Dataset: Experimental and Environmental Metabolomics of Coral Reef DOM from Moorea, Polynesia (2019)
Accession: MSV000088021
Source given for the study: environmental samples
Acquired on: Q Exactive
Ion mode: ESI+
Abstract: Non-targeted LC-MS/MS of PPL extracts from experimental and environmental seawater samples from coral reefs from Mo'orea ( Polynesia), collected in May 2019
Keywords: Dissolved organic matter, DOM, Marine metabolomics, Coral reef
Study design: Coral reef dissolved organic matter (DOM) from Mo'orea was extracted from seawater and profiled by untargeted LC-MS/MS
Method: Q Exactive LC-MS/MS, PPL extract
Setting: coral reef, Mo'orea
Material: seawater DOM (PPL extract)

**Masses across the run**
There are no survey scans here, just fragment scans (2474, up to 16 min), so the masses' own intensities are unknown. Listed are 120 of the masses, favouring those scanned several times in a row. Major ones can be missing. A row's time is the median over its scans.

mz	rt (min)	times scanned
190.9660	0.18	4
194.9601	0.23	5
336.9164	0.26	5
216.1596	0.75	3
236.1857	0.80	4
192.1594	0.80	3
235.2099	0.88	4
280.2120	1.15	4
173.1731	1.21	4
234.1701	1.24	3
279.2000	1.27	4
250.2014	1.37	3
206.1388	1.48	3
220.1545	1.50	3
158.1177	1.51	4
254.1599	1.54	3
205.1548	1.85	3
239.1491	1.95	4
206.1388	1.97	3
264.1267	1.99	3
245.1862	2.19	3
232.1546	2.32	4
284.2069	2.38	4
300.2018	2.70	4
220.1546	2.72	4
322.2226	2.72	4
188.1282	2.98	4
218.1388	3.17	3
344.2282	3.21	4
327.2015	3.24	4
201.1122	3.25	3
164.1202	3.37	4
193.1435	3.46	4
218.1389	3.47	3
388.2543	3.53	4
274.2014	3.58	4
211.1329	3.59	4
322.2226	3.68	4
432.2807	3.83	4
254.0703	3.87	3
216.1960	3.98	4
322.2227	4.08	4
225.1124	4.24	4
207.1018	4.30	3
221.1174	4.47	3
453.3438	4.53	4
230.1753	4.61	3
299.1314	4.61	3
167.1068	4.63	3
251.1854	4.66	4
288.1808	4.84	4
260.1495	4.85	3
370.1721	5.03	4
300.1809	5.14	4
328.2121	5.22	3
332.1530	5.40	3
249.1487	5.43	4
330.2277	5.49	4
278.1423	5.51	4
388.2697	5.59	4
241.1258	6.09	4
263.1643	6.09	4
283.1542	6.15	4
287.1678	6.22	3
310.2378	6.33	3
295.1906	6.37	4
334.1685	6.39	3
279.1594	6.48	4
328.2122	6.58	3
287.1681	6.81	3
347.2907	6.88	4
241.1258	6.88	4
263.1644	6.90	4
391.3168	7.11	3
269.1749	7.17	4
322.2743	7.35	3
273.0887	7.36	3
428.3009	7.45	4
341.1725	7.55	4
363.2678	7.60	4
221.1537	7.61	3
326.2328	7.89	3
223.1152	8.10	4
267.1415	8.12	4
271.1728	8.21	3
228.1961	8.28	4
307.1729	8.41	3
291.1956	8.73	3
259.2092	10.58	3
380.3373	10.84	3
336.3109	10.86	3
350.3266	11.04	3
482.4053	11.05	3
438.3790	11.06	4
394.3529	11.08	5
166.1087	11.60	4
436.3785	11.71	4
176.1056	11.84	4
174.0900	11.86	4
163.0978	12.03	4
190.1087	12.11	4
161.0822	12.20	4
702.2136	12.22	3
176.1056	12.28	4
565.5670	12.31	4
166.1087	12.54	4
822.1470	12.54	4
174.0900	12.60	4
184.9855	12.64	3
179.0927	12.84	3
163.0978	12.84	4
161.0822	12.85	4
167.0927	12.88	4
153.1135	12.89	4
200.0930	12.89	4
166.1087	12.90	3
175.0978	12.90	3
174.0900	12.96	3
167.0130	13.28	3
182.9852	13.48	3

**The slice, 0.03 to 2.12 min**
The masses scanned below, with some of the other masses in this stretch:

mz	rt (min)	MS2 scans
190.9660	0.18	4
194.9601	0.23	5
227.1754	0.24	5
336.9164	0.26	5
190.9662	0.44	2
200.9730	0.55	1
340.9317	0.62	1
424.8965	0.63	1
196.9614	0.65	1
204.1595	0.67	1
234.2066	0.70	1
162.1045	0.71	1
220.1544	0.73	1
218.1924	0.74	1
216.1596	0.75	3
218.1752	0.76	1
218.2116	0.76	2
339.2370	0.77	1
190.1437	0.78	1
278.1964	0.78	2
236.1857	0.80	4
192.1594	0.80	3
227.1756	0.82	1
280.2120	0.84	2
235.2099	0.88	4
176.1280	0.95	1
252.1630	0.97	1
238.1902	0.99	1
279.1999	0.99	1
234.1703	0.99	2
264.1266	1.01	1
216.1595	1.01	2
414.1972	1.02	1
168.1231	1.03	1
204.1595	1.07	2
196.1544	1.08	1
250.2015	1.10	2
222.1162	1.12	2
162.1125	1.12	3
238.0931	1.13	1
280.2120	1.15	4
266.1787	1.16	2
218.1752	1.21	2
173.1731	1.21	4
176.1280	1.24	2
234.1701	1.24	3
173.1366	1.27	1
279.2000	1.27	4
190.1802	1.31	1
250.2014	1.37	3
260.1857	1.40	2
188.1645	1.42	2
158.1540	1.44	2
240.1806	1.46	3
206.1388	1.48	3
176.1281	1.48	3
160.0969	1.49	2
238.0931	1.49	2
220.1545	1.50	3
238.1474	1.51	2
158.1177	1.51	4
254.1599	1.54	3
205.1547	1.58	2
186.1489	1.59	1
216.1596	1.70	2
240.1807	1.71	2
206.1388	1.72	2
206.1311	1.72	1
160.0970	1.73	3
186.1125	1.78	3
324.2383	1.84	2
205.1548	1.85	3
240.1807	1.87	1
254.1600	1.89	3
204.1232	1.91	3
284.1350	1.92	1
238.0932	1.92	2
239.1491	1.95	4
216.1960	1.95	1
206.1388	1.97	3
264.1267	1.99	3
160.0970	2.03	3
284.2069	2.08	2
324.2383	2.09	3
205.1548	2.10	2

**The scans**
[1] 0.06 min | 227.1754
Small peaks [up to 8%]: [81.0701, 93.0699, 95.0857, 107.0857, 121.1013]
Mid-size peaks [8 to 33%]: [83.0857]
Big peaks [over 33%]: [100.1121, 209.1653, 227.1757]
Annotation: Composition C12H23N2O2+; not identified further.
Peaks:
- 81.0701 C6H9+ (loss of C6H14N2O2)
- 83.0857 C6H11+ (loss of C6H12N2O2)
- 93.0699 C7H9+ (loss of C5H14N2O2)
- 95.0857 C7H11+ (loss of C5H12N2O2)
- 100.1121 C6H14N+ (loss of C6H9NO2)
- 107.0857 C8H11+ (loss of C4H12N2O2)
- 121.1013 C9H13+ (loss of C3H10N2O2)
- 209.1653 C12H21N2O+ (loss of H2O)
- 227.1757 precursor

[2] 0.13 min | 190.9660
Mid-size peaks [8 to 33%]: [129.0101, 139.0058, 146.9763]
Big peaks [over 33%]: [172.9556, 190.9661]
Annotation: Likely formula C7H4Cl2O2 ([M+H]+, ion C7H5Cl2O2+). Class: Benzene and substituted derivatives.
Peaks:
- 146.9763 C6H5Cl2+ (loss of CO2)
- 172.9556 C7H3Cl2O+ (loss of H2O)
- 190.9661 precursor
Candidates for C7H4Cl2O2 [M+H]+, with the chance of each:
- 2,4-Dichlorobenzoic acid, O=C(O)c1ccc(Cl)cc1Cl 30%
- 2,6-dichlorobenzoic acid, O=C(O)c1c(Cl)cccc1Cl 10%
- 2,5-dichlorobenzoic acid, O=C(O)c1cc(Cl)ccc1Cl 9%
- 3,4-dichlorobenzoic acid, O=C(O)c1ccc(Cl)c(Cl)c1 5%
- 2,3-dichlorobenzoic acid, O=C(O)c1cccc(Cl)c1Cl 5%
- none of these 41%

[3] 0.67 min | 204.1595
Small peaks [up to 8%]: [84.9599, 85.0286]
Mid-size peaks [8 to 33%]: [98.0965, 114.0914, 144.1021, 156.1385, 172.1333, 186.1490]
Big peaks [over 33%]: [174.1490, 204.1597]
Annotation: Composition C10H22NO3+; not identified further.
Peaks:
- 85.0286 C4H5O2+
- 98.0965 C6H12N+ (loss of C4H10O3)
- 114.0914 C6H12NO+ (loss of C4H10O2)
- 144.1021 C7H14NO2+ (loss of C3H8O)
- 156.1385 C9H18NO+ (loss of CH4O2)
- 172.1333 C9H18NO2+ (loss of CH4O)
- 174.1490 C9H20NO2+ (loss of CH2O)
- 186.1490 C10H20NO2+ (loss of H2O)
- 204.1597 precursor

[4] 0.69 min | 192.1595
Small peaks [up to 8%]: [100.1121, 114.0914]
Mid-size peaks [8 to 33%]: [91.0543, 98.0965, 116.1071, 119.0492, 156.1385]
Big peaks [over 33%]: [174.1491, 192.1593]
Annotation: Level 2: Triisopropanolamine | C9H21NO3 | [M+H]+ | C(C)(O)CN(CC(C)O)CC(C)O No standard was run, so an isomer is possible.
Peaks:
- 98.0965 C6H12N+
- 114.0914 C6H12NO+
- 116.1071 C6H14NO+ (loss of C3H8O2)
- 156.1385 C9H18NO+ (loss of 2 H2O)
- 174.1491 C9H20NO2+ (loss of H2O)
- 192.1593 precursor

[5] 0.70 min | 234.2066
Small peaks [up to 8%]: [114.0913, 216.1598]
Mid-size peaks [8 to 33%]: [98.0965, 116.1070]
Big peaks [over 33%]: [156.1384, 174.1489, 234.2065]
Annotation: Composition C12H28NO3+; not identified further.
Peaks:
- 98.0965 C6H12N+
- 114.0913 C6H12NO+
- 116.1070 C6H14NO+ (loss of C6H14O2)
- 156.1384 C9H18NO+
- 174.1489 C9H20NO2+ (loss of C3H8O)
- 234.2065 precursor

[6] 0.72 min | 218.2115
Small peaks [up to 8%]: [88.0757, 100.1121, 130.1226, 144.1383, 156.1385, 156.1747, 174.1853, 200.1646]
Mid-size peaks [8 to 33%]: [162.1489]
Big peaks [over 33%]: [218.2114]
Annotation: Composition C12H28NO2+; not identified further.
Peaks:
- 88.0757 C4H10NO+ (loss of C8H18O)
- 100.1121 C6H14N+ (loss of C6H14O2)
- 130.1226 C7H16NO+ (loss of C5H12O)
- 144.1383 C8H18NO+ (loss of C4H10O)
- 156.1385 C9H18NO+
- 156.1747 C10H22N+ (loss of C2H6O2)
- 162.1489 C8H20NO2+ (loss of C4H8)
- 174.1853 C10H24NO+ (loss of C2H4O)
- 218.2114 precursor

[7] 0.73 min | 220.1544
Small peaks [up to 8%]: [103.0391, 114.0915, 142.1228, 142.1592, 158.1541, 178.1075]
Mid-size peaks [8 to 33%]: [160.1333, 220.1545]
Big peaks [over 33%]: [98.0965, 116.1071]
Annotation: Composition C10H22NO4+; not identified further.
Peaks:
- 98.0965 C6H12N+ (loss of C4H10O4)
- 103.0391 C4H7O3+ (loss of C6H15NO)
- 114.0915 C6H12NO+ (loss of C4H10O3)
- 116.1071 C6H14NO+ (loss of C4H8O3)
- 142.1228 C8H16NO+ (loss of C2H6O3)
- 142.1592 C9H20N+ (loss of CH2O4)
- 158.1541 C9H20NO+ (loss of CH2O3)
- 160.1333 C8H18NO2+ (loss of C2H4O2)
- 178.1075 C7H16NO4+ (loss of C3H6)
- 220.1545 precursor

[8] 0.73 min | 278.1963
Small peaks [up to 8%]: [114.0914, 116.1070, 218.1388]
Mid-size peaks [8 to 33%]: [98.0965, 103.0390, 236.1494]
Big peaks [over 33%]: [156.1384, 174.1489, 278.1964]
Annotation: Likely formula C13H27NO5 ([M+H]+, ion C13H28NO5+). Class: Carboxylic acids and derivatives.
Peaks:
- 98.0965 C6H12N+ (loss of C7H16O5)
- 103.0390 C4H7O3+ (loss of C9H21NO2)
- 114.0914 C6H12NO+ (loss of C7H16O4)
- 116.1070 C6H14NO+ (loss of C7H14O4)
- 156.1384 C9H18NO+ (loss of C4H10O4)
- 174.1489 C9H20NO2+ (loss of C4H8O3)
- 218.1388 C10H20NO4+ (loss of C3H8O)
- 236.1494 C10H22NO5+ (loss of C3H6)
- 278.1964 precursor

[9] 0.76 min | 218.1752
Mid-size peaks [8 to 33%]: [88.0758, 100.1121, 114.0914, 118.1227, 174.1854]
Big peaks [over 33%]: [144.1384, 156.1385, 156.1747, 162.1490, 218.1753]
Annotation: Composition C11H24NO3+; not identified further.
Peaks:
- 88.0758 C4H10NO+ (loss of C7H14O2)
- 100.1121 C6H14N+ (loss of C5H10O3)
- 114.0914 C6H12NO+ (loss of C5H12O2)
- 118.1227 C6H16NO+ (loss of C5H8O2)
- 144.1384 C8H18NO+ (loss of C3H6O2)
- 156.1385 C9H18NO+ (loss of C2H6O2)
- 156.1747 C10H22N+ (loss of CH2O3)
- 162.1490 C8H20NO2+ (loss of C3H4O)
- 174.1854 C10H24NO+ (loss of CO2)
- 218.1753 precursor

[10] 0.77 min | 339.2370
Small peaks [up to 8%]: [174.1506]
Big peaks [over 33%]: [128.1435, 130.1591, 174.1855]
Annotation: By mass alone: 174.1855 C10H24NO+, 130.1591 C8H20N+, 128.1435 C8H18N+.

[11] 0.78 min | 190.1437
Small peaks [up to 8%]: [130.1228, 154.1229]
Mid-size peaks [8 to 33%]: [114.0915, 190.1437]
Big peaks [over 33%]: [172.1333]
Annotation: Likely formula C9H19NO3 ([M+H]+, ion C9H20NO3+).
Peaks:
- 114.0915 C6H12NO+ (loss of C3H8O2)
- 130.1228 C7H16NO+ (loss of C2H4O2)
- 154.1229 C9H16NO+ (loss of 2 H2O)
- 172.1333 C9H18NO2+ (loss of H2O)
- 190.1437 precursor

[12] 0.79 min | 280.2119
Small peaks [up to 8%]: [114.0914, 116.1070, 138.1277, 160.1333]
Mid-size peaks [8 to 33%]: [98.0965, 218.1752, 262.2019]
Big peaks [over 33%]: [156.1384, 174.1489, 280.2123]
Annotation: Likely formula C13H29NO5 ([M+H]+, ion C13H30NO5+).
Peaks:
- 98.0965 C6H12N+
- 114.0914 C6H12NO+
- 116.1070 C6H14NO+ (loss of C7H16O4)
- 138.1277 C9H16N+
- 160.1333 C8H18NO2+ (loss of C5H12O3)
- 174.1489 C9H20NO2+ (loss of C4H10O3)
- 218.1752 C11H24NO3+ (loss of C2H6O2)
- 262.2019 C13H28NO4+ (loss of H2O)
- 280.2123 precursor

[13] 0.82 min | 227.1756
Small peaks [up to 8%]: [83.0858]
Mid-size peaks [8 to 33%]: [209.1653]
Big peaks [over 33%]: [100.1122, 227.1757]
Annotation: Composition C12H23N2O2+; not identified further.
Peaks:
- 83.0858 C6H11+ (loss of C6H12N2O2)
- 100.1122 C6H14N+ (loss of C6H9NO2)
- 209.1653 C12H21N2O+ (loss of H2O)
- 227.1757 precursor

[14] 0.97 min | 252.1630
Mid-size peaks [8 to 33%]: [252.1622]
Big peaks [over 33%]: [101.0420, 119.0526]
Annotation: Ranked ion formulas (unconfirmed): C11H26NO3S+ 0.78. If C11H26NO3S+: assigned product ions: 119.0526 C5H11OS+, 101.0420 C5H9S+.

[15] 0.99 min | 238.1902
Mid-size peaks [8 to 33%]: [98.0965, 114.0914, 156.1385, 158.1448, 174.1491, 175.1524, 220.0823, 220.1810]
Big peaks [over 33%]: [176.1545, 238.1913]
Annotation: By mass alone: 156.1385 C9H18NO+, 114.0914 C6H12NO+, 98.0965 C6H12N+.

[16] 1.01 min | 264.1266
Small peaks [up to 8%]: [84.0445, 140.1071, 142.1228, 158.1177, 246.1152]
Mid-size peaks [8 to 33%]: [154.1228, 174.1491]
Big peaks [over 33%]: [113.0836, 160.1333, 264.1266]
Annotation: C11H22NO4S+ fits the precursor's mass; [M+H]+ of C11H21NO4S. Structure not assigned.
Peaks:
- 84.0445 C4H6NO+ (loss of C7H16O3S)
- 140.1071 C8H14NO+ (loss of C3H8O3S)
- 142.1228 C8H16NO+ (loss of C3H6O3S)
- 154.1228 C9H16NO+ (loss of C2H6O3S)
- 158.1177 C8H16NO2+ (loss of C3H6O2S)
- 160.1333 C8H18NO2+ (loss of C3H4O2S)
- 174.1491 C9H20NO2+ (loss of C2H2O2S)
- 246.1152 C11H20NO3S+ (loss of H2O)
- 264.1266 precursor

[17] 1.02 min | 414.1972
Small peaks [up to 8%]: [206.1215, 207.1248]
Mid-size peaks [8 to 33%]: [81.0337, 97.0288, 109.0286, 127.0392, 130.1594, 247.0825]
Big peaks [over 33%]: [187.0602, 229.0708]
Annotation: Best ion formula, uncertain: C16H32NO11+.
Peaks:
- 81.0337 C5H5O+
- 97.0288 C5H5O2+
- 109.0286 C6H5O2+
- 127.0392 C6H7O3+
- 187.0602 C8H11O5+
Candidates for C16H28O11 [M+NH4]+, with the chance of each:
- CCC(C)C(=O)OC1OC(COC2OCC(O)C(O)C2O)C(O)C(O)C1O 14%
- 1-(3-Methylbutanoyl)-6-apiosylglucose, CC(C)CC(=O)OC1OC(COC2OCC(O)(CO)C2O)C(O)C(O)C1O 3%
- none of these 83%

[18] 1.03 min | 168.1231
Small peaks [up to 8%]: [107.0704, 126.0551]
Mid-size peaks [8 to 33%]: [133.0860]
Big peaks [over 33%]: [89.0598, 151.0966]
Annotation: Likely Triethylene glycol, OCCOCCOCCO (C6H14O4, [M+NH4]+).
Peaks:
- 89.0598 C4H9O2+
- 107.0704 C4H11O3+ (loss of C2H7NO)
- 133.0860 C6H13O3+ (loss of H2O + NH3)
- 151.0966 C6H15O4+ (loss of NH3)
Candidates for C6H14O4 [M+NH4]+, with the chance of each:
- Triethylene glycol, OCCOCCOCCO 81%
- none of these 19%

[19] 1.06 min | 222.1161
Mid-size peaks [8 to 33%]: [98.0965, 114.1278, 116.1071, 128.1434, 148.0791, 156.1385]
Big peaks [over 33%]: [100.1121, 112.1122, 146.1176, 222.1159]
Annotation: Best ion formula, uncertain: C9H20NO3S+. This ion alone may not settle the call.
Peaks:
- 156.1385 C9H18NO+ (loss of H2O2S)
- 222.1159 precursor

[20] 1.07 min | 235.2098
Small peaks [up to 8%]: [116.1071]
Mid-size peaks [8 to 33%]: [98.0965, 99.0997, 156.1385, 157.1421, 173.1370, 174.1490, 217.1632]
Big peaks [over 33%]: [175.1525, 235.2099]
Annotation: Composition C12H28NO3+; not identified further. What was isolated is the M+1 isotope of that ion.

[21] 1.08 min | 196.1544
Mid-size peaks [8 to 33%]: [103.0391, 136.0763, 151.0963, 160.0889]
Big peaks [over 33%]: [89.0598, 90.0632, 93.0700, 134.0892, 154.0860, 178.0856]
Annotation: Best ion formula, uncertain: C8H22NO4+. A better scan would help confirm this.

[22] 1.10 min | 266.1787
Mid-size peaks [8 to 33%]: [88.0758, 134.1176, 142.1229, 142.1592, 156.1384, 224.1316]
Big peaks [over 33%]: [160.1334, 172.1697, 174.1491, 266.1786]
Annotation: Losses from the precursor: C3H6 to 224.1316. By mass alone: 174.1491 C9H20NO2+, 172.1697 C10H22NO+, 160.1334 C8H18NO2+, 142.1592 C9H20N+, 134.1176 C6H16NO2+, 88.0758 C4H10NO+. Ranked ion formulas (unconfirmed): C12H28NO3S+ 0.43.

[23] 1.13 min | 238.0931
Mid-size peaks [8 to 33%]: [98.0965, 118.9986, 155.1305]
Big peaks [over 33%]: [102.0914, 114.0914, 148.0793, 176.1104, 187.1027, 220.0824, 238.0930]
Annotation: Losses from the precursor: H2O to 220.0824. Ranked ion formulas (unconfirmed): C9H20NO2S2+ 0.82. The first would be C9H19NO2S2 as [M+H]+. If C9H20NO2S2+: peaks explained: 220.0824 C9H18NOS2+, 176.1104 C8H18NOS+, 148.0793 C6H14NOS+, 118.9986 C4H7S2+, 114.0914 C6H12NO+, 102.0914 C5H12NO+, 98.0965 C6H12N+.

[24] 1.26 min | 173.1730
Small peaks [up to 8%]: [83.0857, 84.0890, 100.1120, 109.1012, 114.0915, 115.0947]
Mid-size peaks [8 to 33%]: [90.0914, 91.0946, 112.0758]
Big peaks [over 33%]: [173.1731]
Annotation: Likely formula C10H21NO ([M+H]+, ion C10H22NO+). What was isolated is the M+1 isotope of that ion.

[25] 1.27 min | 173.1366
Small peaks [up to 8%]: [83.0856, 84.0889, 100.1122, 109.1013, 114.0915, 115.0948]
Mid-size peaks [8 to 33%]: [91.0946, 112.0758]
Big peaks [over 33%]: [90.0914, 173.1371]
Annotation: Composition C9H18NO2+; not identified further. What was isolated is the M+1 isotope of that ion.

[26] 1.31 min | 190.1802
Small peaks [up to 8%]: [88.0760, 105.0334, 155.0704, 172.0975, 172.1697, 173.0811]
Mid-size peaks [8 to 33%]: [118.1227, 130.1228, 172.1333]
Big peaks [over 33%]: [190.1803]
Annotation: Likely formula C10H23NO2 ([M+H]+, ion C10H24NO2+).
Peaks:
- 88.0760 C4H10NO+ (loss of C6H14O)
- 118.1227 C6H16NO+ (loss of C4H8O)
- 130.1228 C7H16NO+ (loss of C3H8O)
- 172.1697 C10H22NO+ (loss of H2O)
- 190.1803 precursor

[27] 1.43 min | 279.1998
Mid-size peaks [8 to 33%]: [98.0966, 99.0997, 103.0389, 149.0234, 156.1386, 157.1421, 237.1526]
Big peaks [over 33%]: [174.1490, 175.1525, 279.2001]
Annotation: Composition C13H28NO5+; not identified further. What was isolated is the M+1 isotope of that ion.

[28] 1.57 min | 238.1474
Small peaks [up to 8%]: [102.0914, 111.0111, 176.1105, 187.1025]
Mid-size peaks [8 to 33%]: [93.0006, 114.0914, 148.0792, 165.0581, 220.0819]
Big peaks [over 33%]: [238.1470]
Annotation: Ranked ion formulas (unconfirmed): C10H24NO3S+ 0.82. The first would be C10H23NO3S as [M+H]+. If C10H24NO3S+: peaks explained: 176.1105 C8H18NOS+, 165.0581 C6H13O3S+, 148.0792 C6H14NOS+, 114.0914 C6H12NO+, 111.0111 C2H7O3S+, 102.0914 C5H12NO+, 93.0006 C2H5O2S+.

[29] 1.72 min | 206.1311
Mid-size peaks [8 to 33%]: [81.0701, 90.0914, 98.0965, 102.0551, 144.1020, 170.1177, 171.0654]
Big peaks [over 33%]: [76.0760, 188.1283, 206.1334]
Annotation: By mass alone: 98.0965 C6H12N+, 90.0914 C4H12NO+, 76.0760 C3H10NO+.

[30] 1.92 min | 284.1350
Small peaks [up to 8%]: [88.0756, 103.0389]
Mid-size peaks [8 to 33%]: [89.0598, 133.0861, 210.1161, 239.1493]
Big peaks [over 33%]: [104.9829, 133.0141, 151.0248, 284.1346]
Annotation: By mass alone: 133.0861 C6H13O3+, 103.0389 C4H7O3+, 89.0598 C4H9O2+, 88.0756 C4H10NO+.

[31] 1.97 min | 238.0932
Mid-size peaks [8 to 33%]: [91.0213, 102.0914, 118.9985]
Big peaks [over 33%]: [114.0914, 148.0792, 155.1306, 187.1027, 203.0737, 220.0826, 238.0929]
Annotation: Losses from the precursor: H2O to 220.0826. Ranked ion formulas (unconfirmed): C9H20NO2S2+ 0.80. The first would be C9H19NO2S2 as [M+H]+. If C9H20NO2S2+: peaks explained: 220.0826 C9H18NOS2+, 148.0792 C6H14NOS+, 118.9985 C4H7S2+, 114.0914 C6H12NO+, 102.0914 C5H12NO+, 91.0213 C3H7OS+.

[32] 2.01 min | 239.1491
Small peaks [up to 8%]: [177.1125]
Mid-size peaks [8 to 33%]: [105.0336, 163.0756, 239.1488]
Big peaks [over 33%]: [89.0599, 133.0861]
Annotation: Likely pentaethylene glycol, OCCOCCOCCOCCOCCO (C10H22O6, [M+H]+). Class: Organooxygen compounds.
Peaks:
- 89.0599 C4H9O2+ (loss of C6H14O4)
- 105.0336 C7H5O+
- 133.0861 C6H13O3+ (loss of C4H10O3)
- 177.1125 C8H17O4+ (loss of C2H6O2)
- 239.1488 precursor
Candidates for C10H22O6 [M+H]+, with the chance of each:
- pentaethylene glycol, OCCOCCOCCOCCOCCO 81%
- none of these 19%

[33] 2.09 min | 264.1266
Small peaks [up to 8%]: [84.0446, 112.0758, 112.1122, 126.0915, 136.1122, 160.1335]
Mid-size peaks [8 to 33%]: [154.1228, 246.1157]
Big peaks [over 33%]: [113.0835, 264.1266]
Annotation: Composition C11H22NO4S+; not identified further. Class: Fatty Acyls. A better scan would help confirm this.
Peaks:
- 84.0446 C4H6NO+ (loss of C7H16O3S)
- 112.0758 C6H10NO+ (loss of C5H12O3S)
- 112.1122 C7H14N+ (loss of C4H8O4S)
- 126.0915 C7H12NO+ (loss of C4H10O3S)
- 136.1122 C9H14N+
- 154.1228 C9H16NO+ (loss of C2H6O3S)
- 160.1335 C8H18NO2+ (loss of C3H4O2S)
- 246.1157 C11H20NO3S+ (loss of H2O)
- 264.1266 precursor

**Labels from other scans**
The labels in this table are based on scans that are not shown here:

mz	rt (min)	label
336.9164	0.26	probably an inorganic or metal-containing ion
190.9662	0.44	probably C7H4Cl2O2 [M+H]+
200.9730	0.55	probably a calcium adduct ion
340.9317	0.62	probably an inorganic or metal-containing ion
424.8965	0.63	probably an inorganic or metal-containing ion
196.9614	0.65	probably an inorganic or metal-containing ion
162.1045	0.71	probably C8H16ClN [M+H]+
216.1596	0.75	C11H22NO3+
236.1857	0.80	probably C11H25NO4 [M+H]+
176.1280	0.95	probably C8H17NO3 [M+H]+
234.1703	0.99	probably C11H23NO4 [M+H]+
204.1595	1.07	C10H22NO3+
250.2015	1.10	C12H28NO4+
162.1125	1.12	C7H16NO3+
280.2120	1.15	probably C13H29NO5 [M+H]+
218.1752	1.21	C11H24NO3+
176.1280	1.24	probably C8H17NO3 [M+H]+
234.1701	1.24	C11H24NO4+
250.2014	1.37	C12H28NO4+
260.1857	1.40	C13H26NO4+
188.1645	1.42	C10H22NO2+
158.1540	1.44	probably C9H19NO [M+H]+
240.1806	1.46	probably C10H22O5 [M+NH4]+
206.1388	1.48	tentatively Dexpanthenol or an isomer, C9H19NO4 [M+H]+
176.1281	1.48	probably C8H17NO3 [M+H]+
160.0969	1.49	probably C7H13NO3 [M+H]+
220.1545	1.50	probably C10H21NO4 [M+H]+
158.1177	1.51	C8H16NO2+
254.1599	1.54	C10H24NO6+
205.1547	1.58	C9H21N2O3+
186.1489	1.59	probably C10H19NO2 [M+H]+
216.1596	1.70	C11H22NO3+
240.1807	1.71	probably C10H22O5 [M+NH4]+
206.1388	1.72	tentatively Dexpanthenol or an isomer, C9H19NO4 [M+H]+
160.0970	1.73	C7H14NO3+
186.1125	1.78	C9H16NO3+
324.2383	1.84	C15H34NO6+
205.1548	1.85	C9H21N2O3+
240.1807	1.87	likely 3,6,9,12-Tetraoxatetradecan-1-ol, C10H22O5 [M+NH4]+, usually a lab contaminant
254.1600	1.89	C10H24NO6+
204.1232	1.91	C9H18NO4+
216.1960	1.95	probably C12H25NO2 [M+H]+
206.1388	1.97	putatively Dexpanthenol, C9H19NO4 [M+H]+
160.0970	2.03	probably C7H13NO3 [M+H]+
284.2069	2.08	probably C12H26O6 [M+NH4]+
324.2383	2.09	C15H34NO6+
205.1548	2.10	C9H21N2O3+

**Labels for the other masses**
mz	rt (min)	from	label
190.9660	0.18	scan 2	probably C7H4Cl2O2 [M+H]+
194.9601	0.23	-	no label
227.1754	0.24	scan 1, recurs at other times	C12H23N2O2+ (perhaps background, or a peak's tail)
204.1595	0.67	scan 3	C10H22NO3+
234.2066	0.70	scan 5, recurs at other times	C12H28NO3+ (perhaps background, or a peak's tail)
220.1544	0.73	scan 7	C10H22NO4+
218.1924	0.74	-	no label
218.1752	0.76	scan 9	C11H24NO3+
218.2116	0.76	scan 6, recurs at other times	C12H28NO2+ (perhaps background, or a peak's tail)
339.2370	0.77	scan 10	no label
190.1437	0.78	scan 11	probably C9H19NO3 [M+H]+
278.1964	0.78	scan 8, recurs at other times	probably C13H27NO5 [M+H]+ (perhaps background, or a peak's tail)
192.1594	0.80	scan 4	putatively Triisopropanolamine, C9H21NO3 [M+H]+, usually a lab contaminant
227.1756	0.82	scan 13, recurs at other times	C12H23N2O2+ (perhaps background, or a peak's tail)
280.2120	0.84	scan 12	probably C13H29NO5 [M+H]+
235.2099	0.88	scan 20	perhaps an isotope peak of C12H28NO3+
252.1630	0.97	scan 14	no label
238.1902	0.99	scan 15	no label
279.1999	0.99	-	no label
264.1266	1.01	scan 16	probably C11H21NO4S [M+H]+
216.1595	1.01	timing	probably [M+H-H2O]+ of the molecule that gives 234.1703 (C11H23NO4)
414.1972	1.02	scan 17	tentatively C16H32NO11+
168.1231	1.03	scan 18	likely Triethylene glycol, C6H14O4 [M+NH4]+, usually a lab contaminant
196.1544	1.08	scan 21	tentatively C8H22NO4+
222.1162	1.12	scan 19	tentatively C9H20NO3S+
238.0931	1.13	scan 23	no label
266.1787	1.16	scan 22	no label
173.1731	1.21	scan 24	perhaps an isotope peak of C10H22NO+
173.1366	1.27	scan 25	perhaps an isotope peak of C9H18NO2+
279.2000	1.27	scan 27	perhaps an isotope peak of C13H28NO5+
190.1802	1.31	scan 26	probably C10H23NO2 [M+H]+
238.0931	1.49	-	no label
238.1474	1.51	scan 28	no label
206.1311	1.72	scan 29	no label
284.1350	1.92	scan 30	no label
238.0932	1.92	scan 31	no label
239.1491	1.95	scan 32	likely pentaethylene glycol, C10H22O6 [M+H]+, usually a lab contaminant
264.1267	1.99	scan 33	probably C11H22NO4S+

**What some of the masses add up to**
- At 0.99 min, 2 masses probably come from one molecule, C11H23NO4: 234.1703 [M+H]+ and 216.1595 [M+H-H2O]+.